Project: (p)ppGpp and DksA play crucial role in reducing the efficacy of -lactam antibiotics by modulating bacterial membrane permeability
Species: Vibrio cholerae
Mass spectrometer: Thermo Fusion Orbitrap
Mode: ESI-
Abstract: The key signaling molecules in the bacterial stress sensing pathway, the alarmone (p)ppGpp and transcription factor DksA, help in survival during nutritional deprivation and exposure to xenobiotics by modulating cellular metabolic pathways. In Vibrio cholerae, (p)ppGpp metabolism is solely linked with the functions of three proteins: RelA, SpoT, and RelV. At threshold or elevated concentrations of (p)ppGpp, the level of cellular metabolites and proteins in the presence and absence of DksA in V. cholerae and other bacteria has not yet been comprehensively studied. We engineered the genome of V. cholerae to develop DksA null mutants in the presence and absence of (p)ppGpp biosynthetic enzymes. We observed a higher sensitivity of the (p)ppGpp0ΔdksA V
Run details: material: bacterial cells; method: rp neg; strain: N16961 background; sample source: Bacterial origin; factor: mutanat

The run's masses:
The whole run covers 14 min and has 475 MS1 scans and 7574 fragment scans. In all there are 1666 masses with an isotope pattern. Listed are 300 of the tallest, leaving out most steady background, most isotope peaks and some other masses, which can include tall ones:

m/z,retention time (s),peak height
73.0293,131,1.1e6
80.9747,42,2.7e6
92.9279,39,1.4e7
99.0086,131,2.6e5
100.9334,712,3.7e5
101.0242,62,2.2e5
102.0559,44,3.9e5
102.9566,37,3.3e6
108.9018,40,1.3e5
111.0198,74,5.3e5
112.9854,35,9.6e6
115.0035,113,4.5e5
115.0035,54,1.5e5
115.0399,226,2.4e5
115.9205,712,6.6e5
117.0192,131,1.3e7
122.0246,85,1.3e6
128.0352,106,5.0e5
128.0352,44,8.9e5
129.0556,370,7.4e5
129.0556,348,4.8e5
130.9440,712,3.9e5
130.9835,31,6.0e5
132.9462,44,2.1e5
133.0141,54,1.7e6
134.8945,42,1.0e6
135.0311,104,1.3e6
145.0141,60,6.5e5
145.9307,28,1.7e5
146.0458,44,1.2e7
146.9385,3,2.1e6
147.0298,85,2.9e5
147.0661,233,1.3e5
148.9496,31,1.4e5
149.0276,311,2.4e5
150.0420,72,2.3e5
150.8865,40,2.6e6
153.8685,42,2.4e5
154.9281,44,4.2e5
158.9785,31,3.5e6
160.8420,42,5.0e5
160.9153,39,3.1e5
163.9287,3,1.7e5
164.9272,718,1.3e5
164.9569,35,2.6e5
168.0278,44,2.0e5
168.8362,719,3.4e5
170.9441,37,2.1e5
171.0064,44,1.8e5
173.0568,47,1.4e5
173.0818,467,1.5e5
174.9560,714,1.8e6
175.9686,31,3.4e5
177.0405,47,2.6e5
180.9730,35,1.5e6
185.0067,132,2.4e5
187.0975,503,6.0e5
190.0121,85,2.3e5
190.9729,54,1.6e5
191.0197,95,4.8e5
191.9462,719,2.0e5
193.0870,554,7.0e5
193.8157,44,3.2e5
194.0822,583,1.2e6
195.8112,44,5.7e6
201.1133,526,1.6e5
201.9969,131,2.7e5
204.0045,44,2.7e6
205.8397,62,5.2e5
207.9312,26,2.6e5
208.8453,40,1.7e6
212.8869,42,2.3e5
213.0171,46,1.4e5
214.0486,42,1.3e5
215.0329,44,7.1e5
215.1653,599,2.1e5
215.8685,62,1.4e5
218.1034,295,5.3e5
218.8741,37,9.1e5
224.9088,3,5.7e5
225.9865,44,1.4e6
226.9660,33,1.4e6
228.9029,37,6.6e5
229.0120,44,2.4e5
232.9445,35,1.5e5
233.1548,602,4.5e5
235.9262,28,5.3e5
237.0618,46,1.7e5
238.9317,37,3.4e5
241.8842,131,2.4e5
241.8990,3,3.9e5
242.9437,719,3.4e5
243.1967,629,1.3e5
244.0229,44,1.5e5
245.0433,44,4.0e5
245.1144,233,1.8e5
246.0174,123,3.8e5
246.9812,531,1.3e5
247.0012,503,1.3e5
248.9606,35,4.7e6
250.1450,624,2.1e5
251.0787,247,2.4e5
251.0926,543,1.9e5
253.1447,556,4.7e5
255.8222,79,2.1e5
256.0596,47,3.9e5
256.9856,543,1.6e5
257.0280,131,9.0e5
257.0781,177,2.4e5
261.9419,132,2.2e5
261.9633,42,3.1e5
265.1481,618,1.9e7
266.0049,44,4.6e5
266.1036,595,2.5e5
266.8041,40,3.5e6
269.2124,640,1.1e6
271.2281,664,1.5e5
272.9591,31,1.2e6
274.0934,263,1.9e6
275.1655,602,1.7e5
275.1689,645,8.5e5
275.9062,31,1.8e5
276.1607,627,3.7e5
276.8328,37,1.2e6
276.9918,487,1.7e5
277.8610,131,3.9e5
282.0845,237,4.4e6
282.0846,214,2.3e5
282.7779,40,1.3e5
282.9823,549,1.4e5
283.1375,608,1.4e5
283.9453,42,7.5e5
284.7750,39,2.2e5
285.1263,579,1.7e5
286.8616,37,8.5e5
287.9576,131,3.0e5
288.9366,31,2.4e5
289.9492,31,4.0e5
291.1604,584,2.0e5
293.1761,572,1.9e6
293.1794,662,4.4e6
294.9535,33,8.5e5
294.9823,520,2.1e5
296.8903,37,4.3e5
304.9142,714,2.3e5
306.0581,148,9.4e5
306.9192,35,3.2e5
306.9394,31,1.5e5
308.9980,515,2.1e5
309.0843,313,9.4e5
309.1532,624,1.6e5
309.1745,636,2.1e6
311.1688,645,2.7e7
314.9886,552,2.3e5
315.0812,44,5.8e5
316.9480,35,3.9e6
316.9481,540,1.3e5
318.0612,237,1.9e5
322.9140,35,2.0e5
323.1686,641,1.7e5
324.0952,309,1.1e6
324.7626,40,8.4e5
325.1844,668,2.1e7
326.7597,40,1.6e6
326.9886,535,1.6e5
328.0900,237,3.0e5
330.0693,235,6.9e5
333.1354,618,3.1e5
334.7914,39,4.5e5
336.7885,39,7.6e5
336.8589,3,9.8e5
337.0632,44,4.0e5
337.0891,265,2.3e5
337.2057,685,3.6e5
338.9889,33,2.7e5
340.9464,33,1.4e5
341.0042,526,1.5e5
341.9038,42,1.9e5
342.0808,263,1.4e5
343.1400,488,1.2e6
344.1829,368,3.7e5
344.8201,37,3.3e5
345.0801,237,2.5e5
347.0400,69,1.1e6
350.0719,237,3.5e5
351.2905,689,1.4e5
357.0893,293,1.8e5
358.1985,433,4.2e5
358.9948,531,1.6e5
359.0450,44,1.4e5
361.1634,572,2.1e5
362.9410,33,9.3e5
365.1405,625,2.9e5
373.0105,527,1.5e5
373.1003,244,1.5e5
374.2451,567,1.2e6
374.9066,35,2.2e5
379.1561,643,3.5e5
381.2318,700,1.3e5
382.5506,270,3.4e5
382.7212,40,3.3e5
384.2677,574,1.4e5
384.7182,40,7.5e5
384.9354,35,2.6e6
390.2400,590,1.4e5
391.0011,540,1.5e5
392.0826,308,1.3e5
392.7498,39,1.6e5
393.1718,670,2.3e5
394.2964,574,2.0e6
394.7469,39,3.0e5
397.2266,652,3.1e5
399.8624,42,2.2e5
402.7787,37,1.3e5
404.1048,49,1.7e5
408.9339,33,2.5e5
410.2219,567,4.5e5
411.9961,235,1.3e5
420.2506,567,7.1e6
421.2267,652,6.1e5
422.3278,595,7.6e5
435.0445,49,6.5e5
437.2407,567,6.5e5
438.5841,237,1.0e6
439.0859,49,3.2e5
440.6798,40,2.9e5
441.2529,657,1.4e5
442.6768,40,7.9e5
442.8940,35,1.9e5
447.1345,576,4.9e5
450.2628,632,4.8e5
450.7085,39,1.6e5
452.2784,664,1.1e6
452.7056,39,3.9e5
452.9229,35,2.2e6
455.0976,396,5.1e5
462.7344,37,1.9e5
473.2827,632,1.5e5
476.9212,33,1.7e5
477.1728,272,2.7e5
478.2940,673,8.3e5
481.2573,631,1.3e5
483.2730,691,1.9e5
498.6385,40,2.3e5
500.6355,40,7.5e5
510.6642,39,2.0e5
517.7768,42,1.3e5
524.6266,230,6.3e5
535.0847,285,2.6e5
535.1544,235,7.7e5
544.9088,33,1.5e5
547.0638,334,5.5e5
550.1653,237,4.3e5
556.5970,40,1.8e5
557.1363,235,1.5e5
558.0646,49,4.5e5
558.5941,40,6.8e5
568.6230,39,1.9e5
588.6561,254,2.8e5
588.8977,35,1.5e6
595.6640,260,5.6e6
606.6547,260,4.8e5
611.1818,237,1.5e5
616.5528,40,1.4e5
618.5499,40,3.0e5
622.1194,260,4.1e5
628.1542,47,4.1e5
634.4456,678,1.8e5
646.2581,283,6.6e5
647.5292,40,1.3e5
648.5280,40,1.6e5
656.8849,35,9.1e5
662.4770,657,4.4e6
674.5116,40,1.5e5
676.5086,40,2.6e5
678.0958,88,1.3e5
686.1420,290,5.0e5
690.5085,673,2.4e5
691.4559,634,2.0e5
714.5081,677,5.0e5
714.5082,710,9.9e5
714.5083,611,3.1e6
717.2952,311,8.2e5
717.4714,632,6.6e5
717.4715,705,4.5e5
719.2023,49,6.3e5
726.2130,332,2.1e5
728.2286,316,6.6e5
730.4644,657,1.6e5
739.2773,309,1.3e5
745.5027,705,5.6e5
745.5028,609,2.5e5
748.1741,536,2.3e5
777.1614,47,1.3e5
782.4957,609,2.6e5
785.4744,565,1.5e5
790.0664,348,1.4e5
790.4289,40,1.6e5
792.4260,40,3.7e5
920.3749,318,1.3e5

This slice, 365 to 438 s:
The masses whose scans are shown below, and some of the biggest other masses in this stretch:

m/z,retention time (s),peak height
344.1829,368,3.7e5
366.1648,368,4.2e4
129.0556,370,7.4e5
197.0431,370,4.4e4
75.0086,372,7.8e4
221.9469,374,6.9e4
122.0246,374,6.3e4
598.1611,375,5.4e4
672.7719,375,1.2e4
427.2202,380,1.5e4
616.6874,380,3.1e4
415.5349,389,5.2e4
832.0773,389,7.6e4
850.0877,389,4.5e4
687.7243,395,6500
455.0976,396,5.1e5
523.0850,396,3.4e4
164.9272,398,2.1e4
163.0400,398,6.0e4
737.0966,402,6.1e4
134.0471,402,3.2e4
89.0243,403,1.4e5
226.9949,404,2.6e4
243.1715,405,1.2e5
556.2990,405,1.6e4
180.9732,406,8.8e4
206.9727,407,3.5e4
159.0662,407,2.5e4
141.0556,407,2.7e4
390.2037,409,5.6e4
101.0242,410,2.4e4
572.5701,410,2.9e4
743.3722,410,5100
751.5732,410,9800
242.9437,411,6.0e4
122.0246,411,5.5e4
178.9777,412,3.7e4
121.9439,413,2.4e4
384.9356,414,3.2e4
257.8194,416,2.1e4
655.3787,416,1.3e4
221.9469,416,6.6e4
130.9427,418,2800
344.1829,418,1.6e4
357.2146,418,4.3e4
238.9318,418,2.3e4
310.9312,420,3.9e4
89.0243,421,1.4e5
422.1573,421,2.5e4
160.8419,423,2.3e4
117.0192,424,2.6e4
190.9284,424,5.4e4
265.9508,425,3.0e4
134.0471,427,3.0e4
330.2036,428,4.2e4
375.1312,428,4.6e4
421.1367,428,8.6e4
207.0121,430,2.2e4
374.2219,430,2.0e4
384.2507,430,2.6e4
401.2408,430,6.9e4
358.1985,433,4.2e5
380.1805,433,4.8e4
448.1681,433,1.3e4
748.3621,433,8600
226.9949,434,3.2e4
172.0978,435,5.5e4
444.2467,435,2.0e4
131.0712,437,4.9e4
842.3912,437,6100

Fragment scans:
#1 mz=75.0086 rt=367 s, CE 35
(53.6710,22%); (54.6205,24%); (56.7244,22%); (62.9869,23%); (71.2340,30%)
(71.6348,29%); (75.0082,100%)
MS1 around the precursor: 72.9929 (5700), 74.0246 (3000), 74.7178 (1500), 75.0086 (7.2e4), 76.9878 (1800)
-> Ion formula C2H3O3-; adduct and structure open. A better scan would help confirm this. Much of the strong signal is not assigned to this ion.

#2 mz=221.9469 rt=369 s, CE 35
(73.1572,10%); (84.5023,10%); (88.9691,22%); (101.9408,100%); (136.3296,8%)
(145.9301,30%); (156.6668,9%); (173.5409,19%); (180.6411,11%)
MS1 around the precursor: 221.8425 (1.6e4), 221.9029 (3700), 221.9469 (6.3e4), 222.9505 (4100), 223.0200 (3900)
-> Reads as inorganic or metal-containing ion.

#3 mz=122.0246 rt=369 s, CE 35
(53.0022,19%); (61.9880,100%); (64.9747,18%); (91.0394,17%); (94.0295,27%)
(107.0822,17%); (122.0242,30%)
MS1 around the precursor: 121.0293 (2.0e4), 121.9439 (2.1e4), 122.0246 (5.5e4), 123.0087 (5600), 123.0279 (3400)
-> Ion formula probably C6H4NO2-. A better scan would help confirm this. Much of the strong signal is not assigned to this ion.

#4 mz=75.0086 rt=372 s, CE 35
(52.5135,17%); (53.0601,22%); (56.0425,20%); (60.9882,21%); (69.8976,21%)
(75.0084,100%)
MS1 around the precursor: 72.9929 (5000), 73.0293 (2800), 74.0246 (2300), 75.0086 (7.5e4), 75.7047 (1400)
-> Ion formula C2H3O3-; adduct and structure open. A better scan would help confirm this. Much of the strong signal is not assigned to this ion.

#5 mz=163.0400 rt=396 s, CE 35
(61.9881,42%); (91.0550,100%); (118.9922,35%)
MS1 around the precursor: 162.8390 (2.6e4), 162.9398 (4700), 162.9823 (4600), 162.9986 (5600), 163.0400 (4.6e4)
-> Ion formula C9H7O3-; adduct and structure open.
Peak assignments: 91.0550 C7H7- (loss of C2O3)

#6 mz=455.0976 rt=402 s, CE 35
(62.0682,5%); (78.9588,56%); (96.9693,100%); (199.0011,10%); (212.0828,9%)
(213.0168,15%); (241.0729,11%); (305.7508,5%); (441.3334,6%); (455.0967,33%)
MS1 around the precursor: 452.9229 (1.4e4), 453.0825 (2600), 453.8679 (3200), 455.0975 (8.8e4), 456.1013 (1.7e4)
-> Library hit: flavin mononucleotide; C17H21N4O9P; [M-H]-; Cc1cc2nc3c(O)nc(=O)nc-3n(CC(O)C(O)C(O)COP(=O)(O)O)c2cc1C.
Peak assignments: 78.9588 O3P- metaphosphate; 96.9693 H2O4P- dihydrogen phosphate; 199.0011 C4H8O7P- (piece *C(O)C(O)C(O)COP(=O)(O)O); 212.0828 C12H10N3O-; 213.0168 C5H10O7P- (piece *CC(O)C(O)C(O)COP(=O)(O)O); 241.0729 C12H9N4O2- (piece *n1c2nc(=O)nc(O)c-2nc2cc(C)c(C)cc21); 455.0967 C17H20N4O9P- precursor

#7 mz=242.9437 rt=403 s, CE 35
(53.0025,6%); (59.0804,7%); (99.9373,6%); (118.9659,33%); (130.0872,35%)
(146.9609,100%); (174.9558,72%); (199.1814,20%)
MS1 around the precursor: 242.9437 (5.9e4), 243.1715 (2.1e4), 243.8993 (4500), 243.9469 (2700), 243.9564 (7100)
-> Reads as inorganic or metal-containing ion. A better scan would help confirm this.

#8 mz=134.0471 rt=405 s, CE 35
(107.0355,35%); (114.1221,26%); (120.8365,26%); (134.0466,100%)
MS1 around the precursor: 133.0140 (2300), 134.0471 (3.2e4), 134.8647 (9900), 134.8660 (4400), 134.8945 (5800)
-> Ion formula probably C5H4N5-.

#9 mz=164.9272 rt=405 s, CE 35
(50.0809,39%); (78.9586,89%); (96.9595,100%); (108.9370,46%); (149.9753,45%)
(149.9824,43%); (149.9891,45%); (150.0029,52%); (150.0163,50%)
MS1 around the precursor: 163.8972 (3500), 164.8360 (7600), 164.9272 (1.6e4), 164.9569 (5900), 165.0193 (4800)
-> Reads as inorganic or metal-containing ion. A better scan would help confirm this. The spectrum may be mixed.

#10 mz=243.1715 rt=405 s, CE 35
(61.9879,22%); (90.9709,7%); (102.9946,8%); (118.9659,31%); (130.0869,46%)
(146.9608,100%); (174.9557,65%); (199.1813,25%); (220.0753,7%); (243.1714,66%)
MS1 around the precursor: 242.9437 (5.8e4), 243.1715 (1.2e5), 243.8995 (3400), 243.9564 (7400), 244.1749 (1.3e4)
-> Ion formula probably C12H23N2O3-. Much of the strong signal is not assigned to this ion.

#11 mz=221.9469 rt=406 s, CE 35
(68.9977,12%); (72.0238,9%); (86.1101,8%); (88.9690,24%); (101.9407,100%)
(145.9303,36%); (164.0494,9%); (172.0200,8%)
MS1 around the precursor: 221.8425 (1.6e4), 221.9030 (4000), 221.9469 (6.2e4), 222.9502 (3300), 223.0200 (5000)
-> Reads as inorganic or metal-containing ion.

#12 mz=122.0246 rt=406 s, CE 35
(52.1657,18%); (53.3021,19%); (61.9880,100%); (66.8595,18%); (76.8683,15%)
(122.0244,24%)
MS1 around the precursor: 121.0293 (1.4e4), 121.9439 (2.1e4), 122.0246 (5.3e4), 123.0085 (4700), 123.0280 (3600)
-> Ion formula probably C6H4NO2-. A better scan would help confirm this. Much of the strong signal is not assigned to this ion.

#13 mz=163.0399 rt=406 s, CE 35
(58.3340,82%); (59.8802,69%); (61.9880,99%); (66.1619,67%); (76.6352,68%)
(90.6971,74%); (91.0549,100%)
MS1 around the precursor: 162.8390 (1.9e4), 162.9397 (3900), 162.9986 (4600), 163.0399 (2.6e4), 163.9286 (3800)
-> Ion formula probably C9H7O3-. Much of the strong signal is not assigned to this ion. The spectrum may be mixed.

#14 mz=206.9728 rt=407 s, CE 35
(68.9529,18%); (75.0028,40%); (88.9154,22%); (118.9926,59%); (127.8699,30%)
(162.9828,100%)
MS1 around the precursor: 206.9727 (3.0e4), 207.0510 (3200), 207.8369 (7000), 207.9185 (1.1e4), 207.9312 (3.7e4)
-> Reads as inorganic or metal-containing ion. A better scan would help confirm this.

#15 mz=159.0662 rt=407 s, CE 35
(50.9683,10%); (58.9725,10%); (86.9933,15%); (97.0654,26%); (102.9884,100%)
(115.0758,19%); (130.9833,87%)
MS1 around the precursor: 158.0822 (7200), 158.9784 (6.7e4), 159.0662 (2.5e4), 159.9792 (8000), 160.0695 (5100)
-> Ion formula probably C7H11O4-. This spectrum alone may not be enough to confirm it. Much of the strong signal is not assigned to this ion. The spectrum may be mixed.

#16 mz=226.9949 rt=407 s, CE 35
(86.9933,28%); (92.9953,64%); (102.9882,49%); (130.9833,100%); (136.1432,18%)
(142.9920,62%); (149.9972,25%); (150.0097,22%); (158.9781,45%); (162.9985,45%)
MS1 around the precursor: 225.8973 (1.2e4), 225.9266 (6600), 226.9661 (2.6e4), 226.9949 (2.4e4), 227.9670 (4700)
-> Ion formula probably C5H2F7O2-. This spectrum alone may not be enough to confirm it. Much of the strong signal is not assigned to this ion. The spectrum may be mixed.

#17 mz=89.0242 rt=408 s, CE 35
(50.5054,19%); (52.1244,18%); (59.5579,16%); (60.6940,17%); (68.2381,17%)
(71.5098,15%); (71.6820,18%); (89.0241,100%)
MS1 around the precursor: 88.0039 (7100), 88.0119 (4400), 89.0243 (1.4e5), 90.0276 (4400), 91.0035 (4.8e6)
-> Ion formula C3H5O3-; adduct and structure open. A better scan would help confirm this. Much of the strong signal is not assigned to this ion.

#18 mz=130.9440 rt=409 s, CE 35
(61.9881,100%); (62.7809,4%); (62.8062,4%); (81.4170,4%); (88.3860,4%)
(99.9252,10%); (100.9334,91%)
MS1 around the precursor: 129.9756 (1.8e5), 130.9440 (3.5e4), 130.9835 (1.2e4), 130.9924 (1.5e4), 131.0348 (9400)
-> Reads as inorganic or metal-containing ion. The spectrum may be mixed.

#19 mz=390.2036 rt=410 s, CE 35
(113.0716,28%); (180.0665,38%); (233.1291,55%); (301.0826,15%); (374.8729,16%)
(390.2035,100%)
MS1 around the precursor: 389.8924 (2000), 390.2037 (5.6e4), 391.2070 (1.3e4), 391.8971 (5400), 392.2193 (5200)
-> Ion formula probably C20H28N3O5-.
Ranked candidates for C20H29N3O5 [M-H]-: Leu-Pro-Tyr, CC(C)CC(N)C(=O)N1CCCC1C(=O)NC(Cc1ccc(O)cc1)C(=O)O: 13%; Ile-Pro-Tyr, CCC(C)C(N)C(=O)N1CCCC1C(=O)NC(Cc1ccc(O)cc1)C(=O)O: 7%; other: 80%
Peak assignments: 113.0716 C5H9N2O-; 180.0665 C9H10NO3-; 233.1291 C13H17N2O2-; 390.2035 C20H28N3O5- precursor

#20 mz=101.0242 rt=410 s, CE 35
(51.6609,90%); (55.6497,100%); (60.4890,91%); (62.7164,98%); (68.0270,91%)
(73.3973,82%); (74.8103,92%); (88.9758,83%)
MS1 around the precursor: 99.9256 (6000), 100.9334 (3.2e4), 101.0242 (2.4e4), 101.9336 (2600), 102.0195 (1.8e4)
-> Ion formula probably C4H5O3-. Possibly formed in the source. Much of the strong signal is not assigned to this ion. The spectrum may be mixed.

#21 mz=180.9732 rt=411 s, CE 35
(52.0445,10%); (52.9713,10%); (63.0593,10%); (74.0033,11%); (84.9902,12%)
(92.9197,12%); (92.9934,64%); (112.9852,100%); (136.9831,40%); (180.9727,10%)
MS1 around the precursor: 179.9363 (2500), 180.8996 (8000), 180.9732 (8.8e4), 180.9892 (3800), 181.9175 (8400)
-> Likely Trifluoroacetic acid, O=C(O)C(F)(F)F (C2HF3O2, [M-H+HCOONa]-). Class: Carboxylic acids and derivatives. This ion alone may not settle the call.
Peak assignments: 84.9902 CF3O- (loss of C2HNaO3); 112.9852 C2F3O2- (loss of CHNaO2); 136.9831 C2HF3NaO2- (loss of CO2); 180.9727 C3HF3NaO4- precursor

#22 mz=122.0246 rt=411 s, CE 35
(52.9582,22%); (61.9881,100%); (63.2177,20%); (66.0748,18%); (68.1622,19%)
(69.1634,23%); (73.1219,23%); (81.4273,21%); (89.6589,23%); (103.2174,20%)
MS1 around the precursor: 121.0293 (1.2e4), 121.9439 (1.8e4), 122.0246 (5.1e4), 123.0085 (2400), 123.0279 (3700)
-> Ion formula probably C6H4NO2-. A better scan would help confirm this. Much of the strong signal is not assigned to this ion.

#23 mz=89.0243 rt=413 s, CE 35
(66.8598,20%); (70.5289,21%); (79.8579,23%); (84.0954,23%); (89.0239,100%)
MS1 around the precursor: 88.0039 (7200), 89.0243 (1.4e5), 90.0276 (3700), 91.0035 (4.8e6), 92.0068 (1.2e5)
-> Ion formula C3H5O3-; adduct and structure open. A better scan would help confirm this.

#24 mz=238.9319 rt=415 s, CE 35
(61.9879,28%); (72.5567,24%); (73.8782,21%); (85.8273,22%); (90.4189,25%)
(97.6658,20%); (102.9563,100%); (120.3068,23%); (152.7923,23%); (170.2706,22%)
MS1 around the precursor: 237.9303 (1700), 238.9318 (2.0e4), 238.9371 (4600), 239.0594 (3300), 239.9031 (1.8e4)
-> Reads as inorganic or metal-containing ion. A better scan would help confirm this.

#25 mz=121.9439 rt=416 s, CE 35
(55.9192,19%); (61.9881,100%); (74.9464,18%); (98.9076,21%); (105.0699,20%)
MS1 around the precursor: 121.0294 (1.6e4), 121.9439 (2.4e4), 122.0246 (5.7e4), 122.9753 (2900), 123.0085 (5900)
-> Reads as inorganic or metal-containing ion. A better scan would help confirm this. The spectrum may be mixed.

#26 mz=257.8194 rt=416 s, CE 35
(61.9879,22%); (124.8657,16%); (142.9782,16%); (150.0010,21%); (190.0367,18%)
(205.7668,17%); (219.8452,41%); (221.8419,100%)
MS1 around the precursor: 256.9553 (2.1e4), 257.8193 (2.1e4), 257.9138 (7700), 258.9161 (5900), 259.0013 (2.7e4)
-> Reads as inorganic or metal-containing ion.

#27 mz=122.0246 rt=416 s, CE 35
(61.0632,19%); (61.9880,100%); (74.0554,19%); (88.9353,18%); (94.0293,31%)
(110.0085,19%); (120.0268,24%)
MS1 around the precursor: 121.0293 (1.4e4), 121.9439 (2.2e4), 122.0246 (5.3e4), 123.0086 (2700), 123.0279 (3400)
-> Ion formula probably C6H4NO2-. A better scan would help confirm this. Much of the strong signal is not assigned to this ion.

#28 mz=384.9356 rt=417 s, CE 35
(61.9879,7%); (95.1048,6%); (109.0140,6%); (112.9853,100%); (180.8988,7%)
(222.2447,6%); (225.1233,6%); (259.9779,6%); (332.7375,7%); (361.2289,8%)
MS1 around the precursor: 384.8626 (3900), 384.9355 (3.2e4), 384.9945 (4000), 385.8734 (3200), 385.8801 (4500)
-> Reads as inorganic or metal-containing ion. A better scan would help confirm this.

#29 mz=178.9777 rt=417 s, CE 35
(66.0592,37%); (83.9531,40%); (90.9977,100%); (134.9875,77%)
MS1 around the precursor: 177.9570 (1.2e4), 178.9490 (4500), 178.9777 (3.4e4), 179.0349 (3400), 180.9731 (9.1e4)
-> Reads as inorganic or metal-containing ion. A better scan would help confirm this.

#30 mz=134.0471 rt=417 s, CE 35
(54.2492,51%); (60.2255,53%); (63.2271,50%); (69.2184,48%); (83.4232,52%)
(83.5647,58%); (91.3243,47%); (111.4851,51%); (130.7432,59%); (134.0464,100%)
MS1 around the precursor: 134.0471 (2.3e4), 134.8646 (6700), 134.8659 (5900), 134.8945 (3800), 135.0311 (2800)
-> Ion formula probably C5H4N5-. A better scan would help confirm this. Much of the strong signal is not assigned to this ion.

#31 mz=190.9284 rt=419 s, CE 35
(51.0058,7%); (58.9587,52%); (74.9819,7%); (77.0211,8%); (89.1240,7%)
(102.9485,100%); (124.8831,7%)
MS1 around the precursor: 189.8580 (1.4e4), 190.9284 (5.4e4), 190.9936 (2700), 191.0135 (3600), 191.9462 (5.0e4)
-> Reads as inorganic or metal-containing ion.

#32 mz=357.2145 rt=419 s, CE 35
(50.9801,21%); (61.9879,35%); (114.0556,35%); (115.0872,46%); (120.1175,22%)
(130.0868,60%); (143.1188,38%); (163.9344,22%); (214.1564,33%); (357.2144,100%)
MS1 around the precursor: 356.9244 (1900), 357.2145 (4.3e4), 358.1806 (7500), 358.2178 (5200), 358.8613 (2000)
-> Ion formula probably C16H29N4O5-.
Peak assignments: 114.0556 C5H8NO2-; 115.0872 C5H11N2O-; 130.0868 C6H12NO2-; 143.1188 C7H15N2O-; 214.1564 C10H20N3O2-; 357.2144 C16H29N4O5- precursor

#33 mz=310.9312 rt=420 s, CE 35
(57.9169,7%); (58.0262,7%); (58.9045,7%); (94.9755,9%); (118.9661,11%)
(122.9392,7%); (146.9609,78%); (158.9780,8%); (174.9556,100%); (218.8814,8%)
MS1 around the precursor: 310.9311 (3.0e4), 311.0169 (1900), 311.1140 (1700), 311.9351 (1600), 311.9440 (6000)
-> Reads as inorganic or metal-containing ion.

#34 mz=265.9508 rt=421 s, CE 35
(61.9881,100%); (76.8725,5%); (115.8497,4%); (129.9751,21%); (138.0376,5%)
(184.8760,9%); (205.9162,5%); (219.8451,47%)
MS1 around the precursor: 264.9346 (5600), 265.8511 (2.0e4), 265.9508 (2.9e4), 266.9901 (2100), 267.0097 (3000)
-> Probably not a sample metabolite as such: salt cluster ion, C3H3NO9Na3-.

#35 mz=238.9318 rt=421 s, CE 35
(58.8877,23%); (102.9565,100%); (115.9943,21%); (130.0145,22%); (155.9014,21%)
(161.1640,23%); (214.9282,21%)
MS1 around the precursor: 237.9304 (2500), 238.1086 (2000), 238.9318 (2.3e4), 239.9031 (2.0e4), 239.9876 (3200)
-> Reads as inorganic or metal-containing ion.

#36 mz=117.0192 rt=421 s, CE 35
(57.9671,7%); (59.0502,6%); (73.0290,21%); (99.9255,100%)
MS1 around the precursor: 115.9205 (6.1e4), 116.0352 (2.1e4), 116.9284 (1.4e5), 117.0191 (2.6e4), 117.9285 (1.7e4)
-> Ion formula probably C4H5O4-. A better scan would help confirm this. The spectrum may be mixed.

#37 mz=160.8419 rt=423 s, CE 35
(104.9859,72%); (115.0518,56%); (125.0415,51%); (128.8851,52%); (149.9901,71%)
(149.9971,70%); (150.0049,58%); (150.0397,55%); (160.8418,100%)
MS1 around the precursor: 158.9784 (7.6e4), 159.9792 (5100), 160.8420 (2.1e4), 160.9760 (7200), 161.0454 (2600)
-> Reads as inorganic or metal-containing ion. A better scan would help confirm this.

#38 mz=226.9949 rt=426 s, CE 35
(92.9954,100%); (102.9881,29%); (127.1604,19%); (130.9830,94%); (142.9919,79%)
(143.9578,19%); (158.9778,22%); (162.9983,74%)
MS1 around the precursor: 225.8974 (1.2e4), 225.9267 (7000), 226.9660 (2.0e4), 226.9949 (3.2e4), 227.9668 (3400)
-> Ion formula C5H2F7O2-; adduct and structure open.
Peak assignments: 92.9954 C3F3-; 142.9919 C4F5- (loss of CH2F2O2); 162.9983 C4HF6- (loss of CHFO2)

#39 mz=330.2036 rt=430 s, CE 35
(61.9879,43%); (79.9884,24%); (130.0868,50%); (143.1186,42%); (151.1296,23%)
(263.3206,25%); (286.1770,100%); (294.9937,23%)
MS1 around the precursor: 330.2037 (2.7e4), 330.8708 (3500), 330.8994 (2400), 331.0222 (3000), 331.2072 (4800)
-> Ion formula C15H28N3O5-; adduct and structure open.
Peak assignments: 130.0868 C6H12NO2-; 143.1186 C7H15N2O-; 286.1770 C13H24N3O4- (loss of C2H4O)

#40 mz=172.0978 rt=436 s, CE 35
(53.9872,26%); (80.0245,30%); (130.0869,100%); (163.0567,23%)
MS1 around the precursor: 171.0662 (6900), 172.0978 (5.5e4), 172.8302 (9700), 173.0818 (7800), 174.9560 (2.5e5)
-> Ion C8H14NO3-, likely [M-H]- of C8H15NO3; structure open.
Ranked candidates for C8H15NO3 [M-H]-: 6-Acetamidohexanoic acid, CC(=O)NCCCCCC(=O)O: 34%; N-acetyl-l-leucine, CC(=O)NC(CC(C)C)C(=O)O: 6%; N-Acetyl-allo-isoleucine, CCC(C)C(NC(C)=O)C(=O)O: 4%; other: 56%
Peak assignments: 130.0869 C6H12NO2- (loss of C2H2O)

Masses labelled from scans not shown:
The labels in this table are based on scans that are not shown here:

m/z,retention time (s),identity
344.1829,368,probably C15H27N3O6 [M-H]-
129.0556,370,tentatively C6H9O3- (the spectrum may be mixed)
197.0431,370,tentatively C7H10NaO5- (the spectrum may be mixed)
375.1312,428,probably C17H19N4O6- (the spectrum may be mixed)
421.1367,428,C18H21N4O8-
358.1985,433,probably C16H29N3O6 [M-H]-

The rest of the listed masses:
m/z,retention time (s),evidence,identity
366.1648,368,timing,probably [M+Na-2H]- of the molecule that gives 344.1829 (C15H27N3O6)
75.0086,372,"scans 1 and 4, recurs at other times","probably C2H3O3- (the spectrum may be mixed) (perhaps background, or a peak's tail)"
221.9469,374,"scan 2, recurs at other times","probably an inorganic or metal-containing ion (perhaps background, or a peak's tail)"
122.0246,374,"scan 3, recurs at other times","tentatively C6H4NO2- (the spectrum may be mixed) (perhaps background, or a peak's tail)"
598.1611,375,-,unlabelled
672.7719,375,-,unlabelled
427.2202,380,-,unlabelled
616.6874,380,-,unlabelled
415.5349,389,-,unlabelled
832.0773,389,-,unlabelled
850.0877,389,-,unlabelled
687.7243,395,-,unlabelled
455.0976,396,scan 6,"putatively flavin mononucleotide, C17H21N4O9P [M-H]-"
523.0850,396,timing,probably [M-H+HCOONa]- of the molecule that gives 455.0976 (putatively flavin mononucleotide)
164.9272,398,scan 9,probably an inorganic or metal-containing ion
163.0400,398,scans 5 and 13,C9H7O3-
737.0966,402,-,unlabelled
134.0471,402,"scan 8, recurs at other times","tentatively C5H4N5- (perhaps background, or a peak's tail)"
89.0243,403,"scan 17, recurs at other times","probably C3H5O3- (the spectrum may be mixed) (perhaps background, or a peak's tail)"
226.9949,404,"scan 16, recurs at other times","tentatively C5H2F7O2- (the spectrum may be mixed) (perhaps background, or a peak's tail)"
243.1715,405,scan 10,tentatively C12H23N2O3- (the spectrum may be mixed)
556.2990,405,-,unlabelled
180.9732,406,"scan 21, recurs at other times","likely Trifluoroacetic acid, C2HF3O2 [M-H+HCOONa]-, usually a lab contaminant (perhaps background, or a peak's tail)"
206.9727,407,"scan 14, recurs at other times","probably an inorganic or metal-containing ion (perhaps background, or a peak's tail)"
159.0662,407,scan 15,tentatively C7H11O4- (the spectrum may be mixed)
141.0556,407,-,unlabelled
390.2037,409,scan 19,tentatively C20H28N3O5-
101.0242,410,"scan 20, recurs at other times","tentatively C4H5O3- (the spectrum may be mixed) (perhaps background, or a peak's tail)"
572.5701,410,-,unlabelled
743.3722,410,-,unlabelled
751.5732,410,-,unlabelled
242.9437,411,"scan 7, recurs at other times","probably an inorganic or metal-containing ion (perhaps background, or a peak's tail)"
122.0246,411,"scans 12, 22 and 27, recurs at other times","tentatively C6H4NO2- (the spectrum may be mixed) (perhaps background, or a peak's tail)"
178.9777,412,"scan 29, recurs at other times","probably an inorganic or metal-containing ion (perhaps background, or a peak's tail)"
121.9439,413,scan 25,probably an inorganic or metal-containing ion
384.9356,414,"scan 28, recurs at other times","probably an inorganic or metal-containing ion (perhaps background, or a peak's tail)"
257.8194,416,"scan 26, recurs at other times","probably an inorganic or metal-containing ion (perhaps background, or a peak's tail)"
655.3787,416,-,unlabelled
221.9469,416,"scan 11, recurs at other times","probably an inorganic or metal-containing ion (perhaps background, or a peak's tail)"
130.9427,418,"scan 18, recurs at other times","probably an inorganic or metal-containing ion (perhaps background, or a peak's tail)"
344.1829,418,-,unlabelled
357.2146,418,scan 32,tentatively C16H29N4O5-
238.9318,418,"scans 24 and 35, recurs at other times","probably an inorganic or metal-containing ion (perhaps background, or a peak's tail)"
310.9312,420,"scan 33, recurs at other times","probably an inorganic or metal-containing ion (perhaps background, or a peak's tail)"
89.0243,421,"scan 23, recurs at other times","probably C3H5O3- (perhaps background, or a peak's tail)"
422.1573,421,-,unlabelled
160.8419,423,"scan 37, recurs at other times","probably an inorganic or metal-containing ion (perhaps background, or a peak's tail)"
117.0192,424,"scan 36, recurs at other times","tentatively C4H5O4- (the spectrum may be mixed) (perhaps background, or a peak's tail)"
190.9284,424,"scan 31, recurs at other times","probably an inorganic or metal-containing ion (perhaps background, or a peak's tail)"
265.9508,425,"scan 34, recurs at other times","probably a salt cluster ion (perhaps background, or a peak's tail)"
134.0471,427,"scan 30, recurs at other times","tentatively C5H4N5- (the spectrum may be mixed) (perhaps background, or a peak's tail)"
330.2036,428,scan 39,C15H28N3O5-
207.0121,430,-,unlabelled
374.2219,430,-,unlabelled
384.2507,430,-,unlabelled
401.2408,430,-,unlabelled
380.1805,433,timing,probably [M+Na-2H]- of the molecule that gives 358.1985 (C16H29N3O6)
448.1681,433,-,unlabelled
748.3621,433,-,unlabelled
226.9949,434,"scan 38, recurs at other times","C5H2F7O2- (perhaps background, or a peak's tail)"
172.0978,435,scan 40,probably C8H15NO3 [M-H]-
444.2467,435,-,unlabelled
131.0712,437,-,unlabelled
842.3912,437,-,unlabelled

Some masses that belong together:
- At 368 s, 2 masses probably come from one molecule, C15H27N3O6: 344.1829 [M-H]- and 366.1648 [M+Na-2H]-.
- At 396 s, 2 masses probably come from one molecule, putatively flavin mononucleotide (C17H21N4O9P): 455.0976 [M-H]- and 523.0850 [M-H+HCOONa]-.
- At 433 s, 2 masses probably come from one molecule, C16H29N3O6: 358.1985 [M-H]- and 380.1805 [M+Na-2H]-.